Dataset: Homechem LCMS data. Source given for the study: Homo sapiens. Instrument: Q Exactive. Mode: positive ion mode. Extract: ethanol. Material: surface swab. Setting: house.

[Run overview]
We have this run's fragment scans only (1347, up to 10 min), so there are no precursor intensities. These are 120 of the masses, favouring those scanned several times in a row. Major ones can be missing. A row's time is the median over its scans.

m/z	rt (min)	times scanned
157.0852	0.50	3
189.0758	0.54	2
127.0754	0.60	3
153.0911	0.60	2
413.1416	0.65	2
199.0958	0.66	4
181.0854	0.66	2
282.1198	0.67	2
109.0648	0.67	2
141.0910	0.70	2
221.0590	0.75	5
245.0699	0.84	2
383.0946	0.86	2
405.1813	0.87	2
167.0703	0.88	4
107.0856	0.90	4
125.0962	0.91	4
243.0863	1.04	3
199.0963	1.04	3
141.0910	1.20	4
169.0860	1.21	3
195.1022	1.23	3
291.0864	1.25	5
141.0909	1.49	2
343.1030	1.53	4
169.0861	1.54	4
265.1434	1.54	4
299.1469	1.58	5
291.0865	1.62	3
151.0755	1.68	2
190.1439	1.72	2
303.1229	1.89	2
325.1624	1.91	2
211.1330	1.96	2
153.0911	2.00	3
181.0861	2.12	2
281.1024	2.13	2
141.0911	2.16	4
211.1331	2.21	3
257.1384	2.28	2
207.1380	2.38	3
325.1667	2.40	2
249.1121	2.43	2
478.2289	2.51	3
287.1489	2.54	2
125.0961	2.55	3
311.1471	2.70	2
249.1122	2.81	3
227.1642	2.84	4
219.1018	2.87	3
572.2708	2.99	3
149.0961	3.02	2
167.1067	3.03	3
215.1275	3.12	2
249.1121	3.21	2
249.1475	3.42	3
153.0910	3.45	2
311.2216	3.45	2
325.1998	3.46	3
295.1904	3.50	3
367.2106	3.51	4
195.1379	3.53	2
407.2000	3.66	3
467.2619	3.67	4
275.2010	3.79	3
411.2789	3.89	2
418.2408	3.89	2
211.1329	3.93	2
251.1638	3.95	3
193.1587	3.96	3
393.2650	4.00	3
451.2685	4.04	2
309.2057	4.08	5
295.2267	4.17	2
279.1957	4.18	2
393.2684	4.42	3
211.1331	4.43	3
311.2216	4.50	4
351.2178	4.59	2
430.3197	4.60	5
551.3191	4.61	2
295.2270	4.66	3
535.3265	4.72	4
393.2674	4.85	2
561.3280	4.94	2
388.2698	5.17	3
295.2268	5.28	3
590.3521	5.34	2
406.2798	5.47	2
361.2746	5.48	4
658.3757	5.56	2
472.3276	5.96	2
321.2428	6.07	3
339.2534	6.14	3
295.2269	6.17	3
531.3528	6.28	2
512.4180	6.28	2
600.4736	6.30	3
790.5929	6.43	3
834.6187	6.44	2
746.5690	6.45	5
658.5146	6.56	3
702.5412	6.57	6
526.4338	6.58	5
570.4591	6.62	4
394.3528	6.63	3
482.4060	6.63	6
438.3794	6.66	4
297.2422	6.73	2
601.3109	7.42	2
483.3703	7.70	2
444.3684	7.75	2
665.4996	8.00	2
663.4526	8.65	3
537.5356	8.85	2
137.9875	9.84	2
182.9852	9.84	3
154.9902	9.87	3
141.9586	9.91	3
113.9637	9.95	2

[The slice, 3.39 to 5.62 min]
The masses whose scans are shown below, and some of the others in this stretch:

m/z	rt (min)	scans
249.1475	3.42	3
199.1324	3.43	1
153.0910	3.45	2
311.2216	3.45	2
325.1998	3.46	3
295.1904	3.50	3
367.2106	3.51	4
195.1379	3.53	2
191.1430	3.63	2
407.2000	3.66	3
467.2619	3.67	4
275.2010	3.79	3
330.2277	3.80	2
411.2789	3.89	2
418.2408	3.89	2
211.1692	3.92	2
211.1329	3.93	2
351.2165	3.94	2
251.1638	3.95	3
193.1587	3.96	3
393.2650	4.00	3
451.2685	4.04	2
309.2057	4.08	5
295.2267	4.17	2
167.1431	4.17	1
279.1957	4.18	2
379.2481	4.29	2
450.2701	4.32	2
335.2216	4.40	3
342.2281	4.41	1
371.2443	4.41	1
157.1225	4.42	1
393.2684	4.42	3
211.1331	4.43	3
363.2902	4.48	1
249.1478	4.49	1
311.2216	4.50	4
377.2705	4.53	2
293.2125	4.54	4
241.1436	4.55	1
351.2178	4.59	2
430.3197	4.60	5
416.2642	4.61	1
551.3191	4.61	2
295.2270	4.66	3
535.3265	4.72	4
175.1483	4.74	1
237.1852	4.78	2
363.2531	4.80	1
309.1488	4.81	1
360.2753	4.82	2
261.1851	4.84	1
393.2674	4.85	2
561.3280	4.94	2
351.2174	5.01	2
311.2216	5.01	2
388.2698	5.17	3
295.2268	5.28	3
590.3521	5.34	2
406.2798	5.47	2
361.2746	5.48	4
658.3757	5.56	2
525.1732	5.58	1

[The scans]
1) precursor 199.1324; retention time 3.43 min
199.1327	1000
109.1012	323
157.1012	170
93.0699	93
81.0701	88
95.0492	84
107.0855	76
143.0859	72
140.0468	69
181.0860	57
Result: C11H19O3+; most likely C11H18O3 as [M+H]+. No structure assigned. (p = 0.87).
Peaks:
  199.1327 C11H19O3+ (precursor)
  109.1012 C8H13+ (C3H6O3 lost)
  107.0855 C8H11+ (C3H8O3 lost)
  95.0492 C6H7O+
  93.0699 C7H9+
  81.0701 C6H9+

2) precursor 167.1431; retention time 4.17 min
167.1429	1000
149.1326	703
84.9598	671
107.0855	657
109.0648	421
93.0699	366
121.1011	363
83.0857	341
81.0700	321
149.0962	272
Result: C11H19O+; most likely C11H18O as [M+H]+. No structure assigned. A better scan would help confirm this. (p = 0.76).
Candidates for C11H18O [M+H]+, with the chance of each:
  0.11 Nopol, CC1(C)C2CC=C(CCO)C1C2
  0.89 not listed
Peaks:
  167.1429 C11H19O+ (precursor)
  149.1326 C11H17+ (H2O lost)
  109.0648 C7H9O+ (C4H10 lost)
  107.0855 C8H11+ (C3H8O lost)
  93.0699 C7H9+ (C4H10O lost)
  83.0857 C6H11+ (C5H8O lost)
  81.0700 C6H9+ (C5H10O lost)

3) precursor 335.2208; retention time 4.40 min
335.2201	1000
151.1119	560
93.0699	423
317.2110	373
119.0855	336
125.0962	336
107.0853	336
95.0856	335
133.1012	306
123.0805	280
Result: Ion formula C20H31O4+; adduct and structure open. (p = 1.00).
Peaks:
  335.2201 C20H31O4+ (precursor)
  317.2110 C20H29O3+ (H2O lost)
  151.1119 C10H15O+
  133.1012 C10H13+
  119.0855 C9H11+
  107.0853 C8H11+
  95.0856 C7H11+
  93.0699 C7H9+

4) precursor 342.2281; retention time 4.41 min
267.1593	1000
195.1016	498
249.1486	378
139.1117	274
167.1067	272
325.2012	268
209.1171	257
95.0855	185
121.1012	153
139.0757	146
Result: Ion formula C18H32NO5+; adduct and structure open. (p = 0.94).
Peaks:
  325.2012 C18H29O5+ (NH3 lost)
  267.1593 C15H23O4+ (C3H9NO lost)
  249.1486 C15H21O3+
  209.1171 C12H17O3+
  195.1016 C11H15O3+
  167.1067 C10H15O2+
  139.1117 C9H15O+
  139.0757 C8H11O2+
  95.0855 C7H11+

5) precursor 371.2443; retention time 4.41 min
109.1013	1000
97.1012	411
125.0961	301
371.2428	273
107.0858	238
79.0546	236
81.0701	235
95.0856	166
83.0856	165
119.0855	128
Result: Ion formula C20H35O6+; adduct and structure open. Another ion of the same compound would help confirm this. (p = 0.92).
Peaks:
  371.2428 C20H35O6+ (precursor)
  119.0855 C9H11+
  109.1013 C8H13+
  107.0858 C8H11+
  97.1012 C7H13+
  95.0856 C7H11+
  83.0856 C6H11+
  81.0701 C6H9+
  79.0546 C6H7+

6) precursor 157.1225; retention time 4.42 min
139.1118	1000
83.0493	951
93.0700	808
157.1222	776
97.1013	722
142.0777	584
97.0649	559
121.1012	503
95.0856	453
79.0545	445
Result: C9H17O2+; most likely C9H16O2 as [M+H]+. No structure assigned. (p = 0.99). Class: Lactones.
Candidates for C9H16O2 [M+H]+, with the chance of each:
  0.42 Delta-nonalactone, CCCCC1CCCC(=O)O1
  0.08 -Nonanolactone, CCCCCC1CCC(=O)O1
  0.03 4-Oxononanal, CCCCCC(=O)CCC=O
  0.47 not listed
Peaks:
  157.1222 C9H17O2+ (precursor)
  139.1118 C9H15O+ (H2O lost)
  97.1013 C7H13+ (C2H4O2 lost)
  97.0649 C6H9O+ (C3H8O lost)
  95.0856 C7H11+ (C2H6O2 lost)
  93.0700 C7H9+
  83.0493 C5H7O+ (C4H10O lost)
  79.0545 C6H7+

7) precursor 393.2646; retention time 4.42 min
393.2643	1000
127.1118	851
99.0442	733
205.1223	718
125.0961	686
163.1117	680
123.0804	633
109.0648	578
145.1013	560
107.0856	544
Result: Ion formula C23H37O5+; adduct and structure open. (p = 0.98).
Peaks:
  393.2643 C23H37O5+ (precursor)
  205.1223 C13H17O2+
  163.1117 C11H15O+
  145.1013 C11H13+
  127.1118 C8H15O+
  109.0648 C7H9O+
  107.0856 C8H11+
  99.0442 C5H7O2+

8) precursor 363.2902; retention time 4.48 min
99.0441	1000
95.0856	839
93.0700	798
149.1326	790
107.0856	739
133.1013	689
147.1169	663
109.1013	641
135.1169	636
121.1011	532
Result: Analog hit: Androstane-3,17-diol | CC12CCC3C(CCC4CC(O)CCC43C)C1CCC2O | [M+H]+ | delta +70.0419 | +C4H6O. Likely C23H38O3, observed as [M+H]+. Treat the relationship as a lead only.
Peaks:
  149.1326 C11H17+
  147.1169 C11H15+
  135.1169 C10H15+
  133.1013 C10H13+
  109.1013 C8H13+
  107.0856 C8H11+
  95.0856 C7H11+
  93.0700 C7H9+

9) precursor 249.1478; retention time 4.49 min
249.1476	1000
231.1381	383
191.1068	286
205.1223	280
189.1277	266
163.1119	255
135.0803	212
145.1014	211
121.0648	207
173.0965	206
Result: Ion formula C15H21O3+; adduct and structure open. (p = 1.00).
Peaks:
  249.1476 C15H21O3+ (precursor)
  231.1381 C15H19O2+ (H2O lost)
  205.1223 C13H17O2+ (C2H4O lost)
  191.1068 C12H15O2+ (C3H6O lost)
  189.1277 C13H17O+ (C2H4O2 lost)
  173.0965 C12H13O+ (C3H8O2 lost)
  163.1119 C11H15O+ (C4H6O2 lost)
  145.1014 C11H13+
  121.0648 C8H9O+

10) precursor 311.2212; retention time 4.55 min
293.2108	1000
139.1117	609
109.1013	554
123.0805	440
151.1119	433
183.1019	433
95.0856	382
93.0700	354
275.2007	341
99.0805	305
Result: Ion formula C18H31O4+; adduct and structure open. (p = 1.00).
Peaks:
  293.2108 C18H29O3+ (H2O lost)
  275.2007 C18H27O2+ (2 H2O lost)
  183.1019 C10H15O3+
  151.1119 C10H15O+
  139.1117 C9H15O+
  109.1013 C8H13+
  99.0805 C6H11O+
  95.0856 C7H11+
  93.0700 C7H9+

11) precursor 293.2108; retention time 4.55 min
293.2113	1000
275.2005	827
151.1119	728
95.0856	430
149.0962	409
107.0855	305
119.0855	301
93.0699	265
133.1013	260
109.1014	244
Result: Ion formula C18H29O3+; adduct and structure open. (p = 1.00).
Peaks:
  293.2113 C18H29O3+ (precursor)
  275.2005 C18H27O2+ (H2O lost)
  151.1119 C10H15O+
  149.0962 C10H13O+
  133.1013 C10H13+
  119.0855 C9H11+
  109.1014 C8H13+
  107.0855 C8H11+
  95.0856 C7H11+
  93.0699 C7H9+

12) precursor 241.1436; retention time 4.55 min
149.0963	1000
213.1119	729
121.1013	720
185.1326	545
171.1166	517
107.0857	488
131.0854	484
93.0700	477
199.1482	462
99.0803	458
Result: Best ion formula, uncertain: C13H21O4+. (p = 0.81).
Peaks:
  213.1119 C11H17O4+ (C2H4 lost)
  149.0963 C10H13O+ (C3H8O3 lost)
  131.0854 C10H11+
  107.0857 C8H11+
  99.0803 C6H11O+
  93.0700 C7H9+

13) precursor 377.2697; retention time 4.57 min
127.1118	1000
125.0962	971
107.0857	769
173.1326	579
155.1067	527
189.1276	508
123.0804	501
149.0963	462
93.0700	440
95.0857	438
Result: Level 4: C23H37O4+.
Peaks:
  189.1276 C13H17O+
  173.1326 C13H17+
  155.1067 C9H15O2+
  149.0963 C10H13O+
  127.1118 C8H15O+
  107.0857 C8H11+
  95.0857 C7H11+
  93.0700 C7H9+

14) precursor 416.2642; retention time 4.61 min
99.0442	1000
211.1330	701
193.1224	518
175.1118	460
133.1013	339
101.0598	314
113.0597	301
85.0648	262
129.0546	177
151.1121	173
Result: C21H38NO7+; most likely C21H34O7 as [M+NH4]+. No structure assigned. (p = 0.93).
Peaks:
  211.1330 C12H19O3+
  193.1224 C12H17O2+
  175.1118 C12H15O+
  151.1121 C10H15O+
  133.1013 C10H13+
  129.0546 C6H9O3+
  113.0597 C6H9O2+
  101.0598 C5H9O2+
  99.0442 C5H7O2+
  85.0648 C5H9O+

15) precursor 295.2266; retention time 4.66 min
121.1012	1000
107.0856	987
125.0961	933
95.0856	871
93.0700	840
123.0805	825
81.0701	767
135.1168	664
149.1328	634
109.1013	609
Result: Ion formula C18H31O3+; adduct and structure open. (p = 1.00).
Peaks:
  149.1328 C11H17+
  135.1168 C10H15+
  109.1013 C8H13+
  107.0856 C8H11+
  95.0856 C7H11+
  93.0700 C7H9+
  81.0701 C6H9+

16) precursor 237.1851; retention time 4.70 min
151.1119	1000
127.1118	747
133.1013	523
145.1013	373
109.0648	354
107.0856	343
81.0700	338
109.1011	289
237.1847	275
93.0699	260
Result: Ion formula C15H25O2+; adduct and structure open. (p = 1.00).
Peaks:
  237.1847 C15H25O2+ (precursor)
  151.1119 C10H15O+ (C5H10O lost)
  133.1013 C10H13+
  127.1118 C8H15O+
  109.1011 C8H13+
  109.0648 C7H9O+
  107.0856 C8H11+
  93.0699 C7H9+
  81.0700 C6H9+

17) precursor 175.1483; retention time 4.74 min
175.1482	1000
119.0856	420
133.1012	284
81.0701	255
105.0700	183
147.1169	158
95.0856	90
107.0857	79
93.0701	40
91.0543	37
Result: Ion formula C13H19+; adduct and structure open. (p = 1.00).
Candidates for C13H20O [M+H-H2O]+, with the chance of each:
  0.12 2,5,5-trimethyl-1,3,6,7-tetrahydronaphthalen-2-ol, CC1(O)CC=C2C(=CCCC2(C)C)C1
  0.03 CC1=CC2=CC(O)CC(C)(C)C2CC1 (in silico)
  0.85 not listed
Peaks:
  175.1482 C13H19+ (precursor)
  147.1169 C11H15+ (C2H4 lost)
  133.1012 C10H13+ (C3H6 lost)
  119.0856 C9H11+ (C4H8 lost)
  107.0857 C8H11+ (C5H8 lost)
  105.0700 C8H9+ (C5H10 lost)
  95.0856 C7H11+ (C6H8 lost)
  93.0701 C7H9+ (C6H10 lost)
  91.0543 C7H7+ (C6H12 lost)
  81.0701 C6H9+ (C7H10 lost)

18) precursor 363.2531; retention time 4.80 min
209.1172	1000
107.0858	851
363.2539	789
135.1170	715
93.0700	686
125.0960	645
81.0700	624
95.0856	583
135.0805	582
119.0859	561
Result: Ion formula C22H35O4+; adduct and structure open. (p = 0.98).
Peaks:
  363.2539 C22H35O4+ (precursor)
  209.1172 C12H17O3+
  135.1170 C10H15+
  119.0859 C9H11+
  107.0858 C8H11+
  95.0856 C7H11+
  93.0700 C7H9+
  81.0700 C6H9+

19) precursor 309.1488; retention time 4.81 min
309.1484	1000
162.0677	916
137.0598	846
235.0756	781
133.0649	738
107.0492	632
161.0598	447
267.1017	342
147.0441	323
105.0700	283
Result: Ion formula C20H21O3+; adduct and structure open. (p = 0.98).
Peaks:
  309.1484 C20H21O3+ (precursor)
  267.1017 C17H15O3+ (C3H6 lost)
  235.0756 C16H11O2+ (C4H10O lost)
  162.0677 C10H10O2+•
  161.0598 C10H9O2+
  147.0441 C9H7O2+
  137.0598 C8H9O2+
  133.0649 C9H9O+
  107.0492 C7H7O+
  105.0700 C8H9+

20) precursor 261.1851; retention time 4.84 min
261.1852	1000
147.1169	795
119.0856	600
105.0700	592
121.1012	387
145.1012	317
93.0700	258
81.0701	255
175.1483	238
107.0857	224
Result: Ion formula C17H25O2+; adduct and structure open. (p = 0.99).
Peaks:
  261.1852 C17H25O2+ (precursor)
  175.1483 C13H19+ (C4H6O2 lost)
  147.1169 C11H15+
  145.1012 C11H13+
  119.0856 C9H11+
  107.0857 C8H11+
  105.0700 C8H9+
  93.0700 C7H9+
  81.0701 C6H9+

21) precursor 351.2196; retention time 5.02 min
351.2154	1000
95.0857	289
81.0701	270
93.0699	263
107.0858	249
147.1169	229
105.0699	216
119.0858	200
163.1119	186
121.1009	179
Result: Low-mass fragments fit 163.1119 C11H15O+, 147.1169 C11H15+, 119.0858 C9H11+, 107.0858 C8H11+, 105.0699 C8H9+, 95.0857 C7H11+, 93.0699 C7H9+, 81.0701 C6H9+. Tentative formulas, best first: C17H35O5S+, score 0.19. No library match.

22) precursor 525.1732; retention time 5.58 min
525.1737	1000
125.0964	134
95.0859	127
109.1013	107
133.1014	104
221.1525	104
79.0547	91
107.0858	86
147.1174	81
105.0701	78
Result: Best ion formula, uncertain: C26H30NaO10+. (p = 0.70).
Peaks:
  525.1737 C26H30NaO10+ (precursor)
  147.1174 C11H15+
  133.1014 C10H13+
  109.1013 C8H13+
  107.0858 C8H11+
  105.0701 C8H9+
  95.0859 C7H11+
  79.0547 C6H7+

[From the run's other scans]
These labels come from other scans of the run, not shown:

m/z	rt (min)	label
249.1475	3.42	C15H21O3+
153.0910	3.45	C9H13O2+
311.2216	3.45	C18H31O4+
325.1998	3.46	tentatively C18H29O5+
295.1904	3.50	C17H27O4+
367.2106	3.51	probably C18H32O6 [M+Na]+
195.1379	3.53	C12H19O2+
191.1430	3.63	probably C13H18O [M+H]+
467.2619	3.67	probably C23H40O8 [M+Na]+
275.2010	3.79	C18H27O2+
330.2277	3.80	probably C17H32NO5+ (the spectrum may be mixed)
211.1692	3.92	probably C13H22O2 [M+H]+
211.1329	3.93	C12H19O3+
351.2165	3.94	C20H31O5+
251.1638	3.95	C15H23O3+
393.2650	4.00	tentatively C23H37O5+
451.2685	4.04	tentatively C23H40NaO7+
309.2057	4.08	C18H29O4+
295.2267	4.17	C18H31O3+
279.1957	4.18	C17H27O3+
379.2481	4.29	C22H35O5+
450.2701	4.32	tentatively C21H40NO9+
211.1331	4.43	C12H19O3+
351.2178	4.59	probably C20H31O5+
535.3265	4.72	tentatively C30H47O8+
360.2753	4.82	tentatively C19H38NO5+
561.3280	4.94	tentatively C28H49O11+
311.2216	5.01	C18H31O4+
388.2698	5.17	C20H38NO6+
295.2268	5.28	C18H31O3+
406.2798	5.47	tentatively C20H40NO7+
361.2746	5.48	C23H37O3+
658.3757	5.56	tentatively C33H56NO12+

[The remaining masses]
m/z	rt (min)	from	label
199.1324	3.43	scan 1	probably C11H18O3 [M+H]+
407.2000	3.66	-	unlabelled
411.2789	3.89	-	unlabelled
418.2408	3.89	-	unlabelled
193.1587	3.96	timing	probably [M+H-H2O]+ of the molecule that gives 211.1692 (C13H22O2)
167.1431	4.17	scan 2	probably C11H18O [M+H]+
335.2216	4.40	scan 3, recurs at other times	C20H31O4+ (perhaps background, or a peak's tail)
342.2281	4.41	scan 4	C18H32NO5+
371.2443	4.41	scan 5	probably C20H35O6+
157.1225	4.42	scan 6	probably C9H16O2 [M+H]+
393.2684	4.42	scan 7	C23H37O5+
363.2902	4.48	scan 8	probably C23H38O3 [M+H]+
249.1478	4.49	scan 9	C15H21O3+
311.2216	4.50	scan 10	C18H31O4+
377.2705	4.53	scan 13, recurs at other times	C23H37O4+ (perhaps background, or a peak's tail)
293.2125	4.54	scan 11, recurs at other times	C18H29O3+ (perhaps background, or a peak's tail)
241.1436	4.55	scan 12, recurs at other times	tentatively C13H21O4+ (perhaps background, or a peak's tail)
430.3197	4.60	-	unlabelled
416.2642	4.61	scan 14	probably C21H34O7 [M+NH4]+
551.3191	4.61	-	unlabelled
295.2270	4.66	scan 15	C18H31O3+
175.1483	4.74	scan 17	C13H19+
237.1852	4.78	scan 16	C15H25O2+
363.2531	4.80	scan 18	C22H35O4+
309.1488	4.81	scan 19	C20H21O3+
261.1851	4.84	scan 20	C17H25O2+
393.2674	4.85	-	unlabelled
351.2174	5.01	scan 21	unlabelled
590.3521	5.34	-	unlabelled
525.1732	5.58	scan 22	tentatively C26H30NaO10+

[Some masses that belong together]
- At 3.92 min, 2 masses probably come from one molecule, C13H22O2: 211.1692 [M+H]+ and 193.1587 [M+H-H2O]+.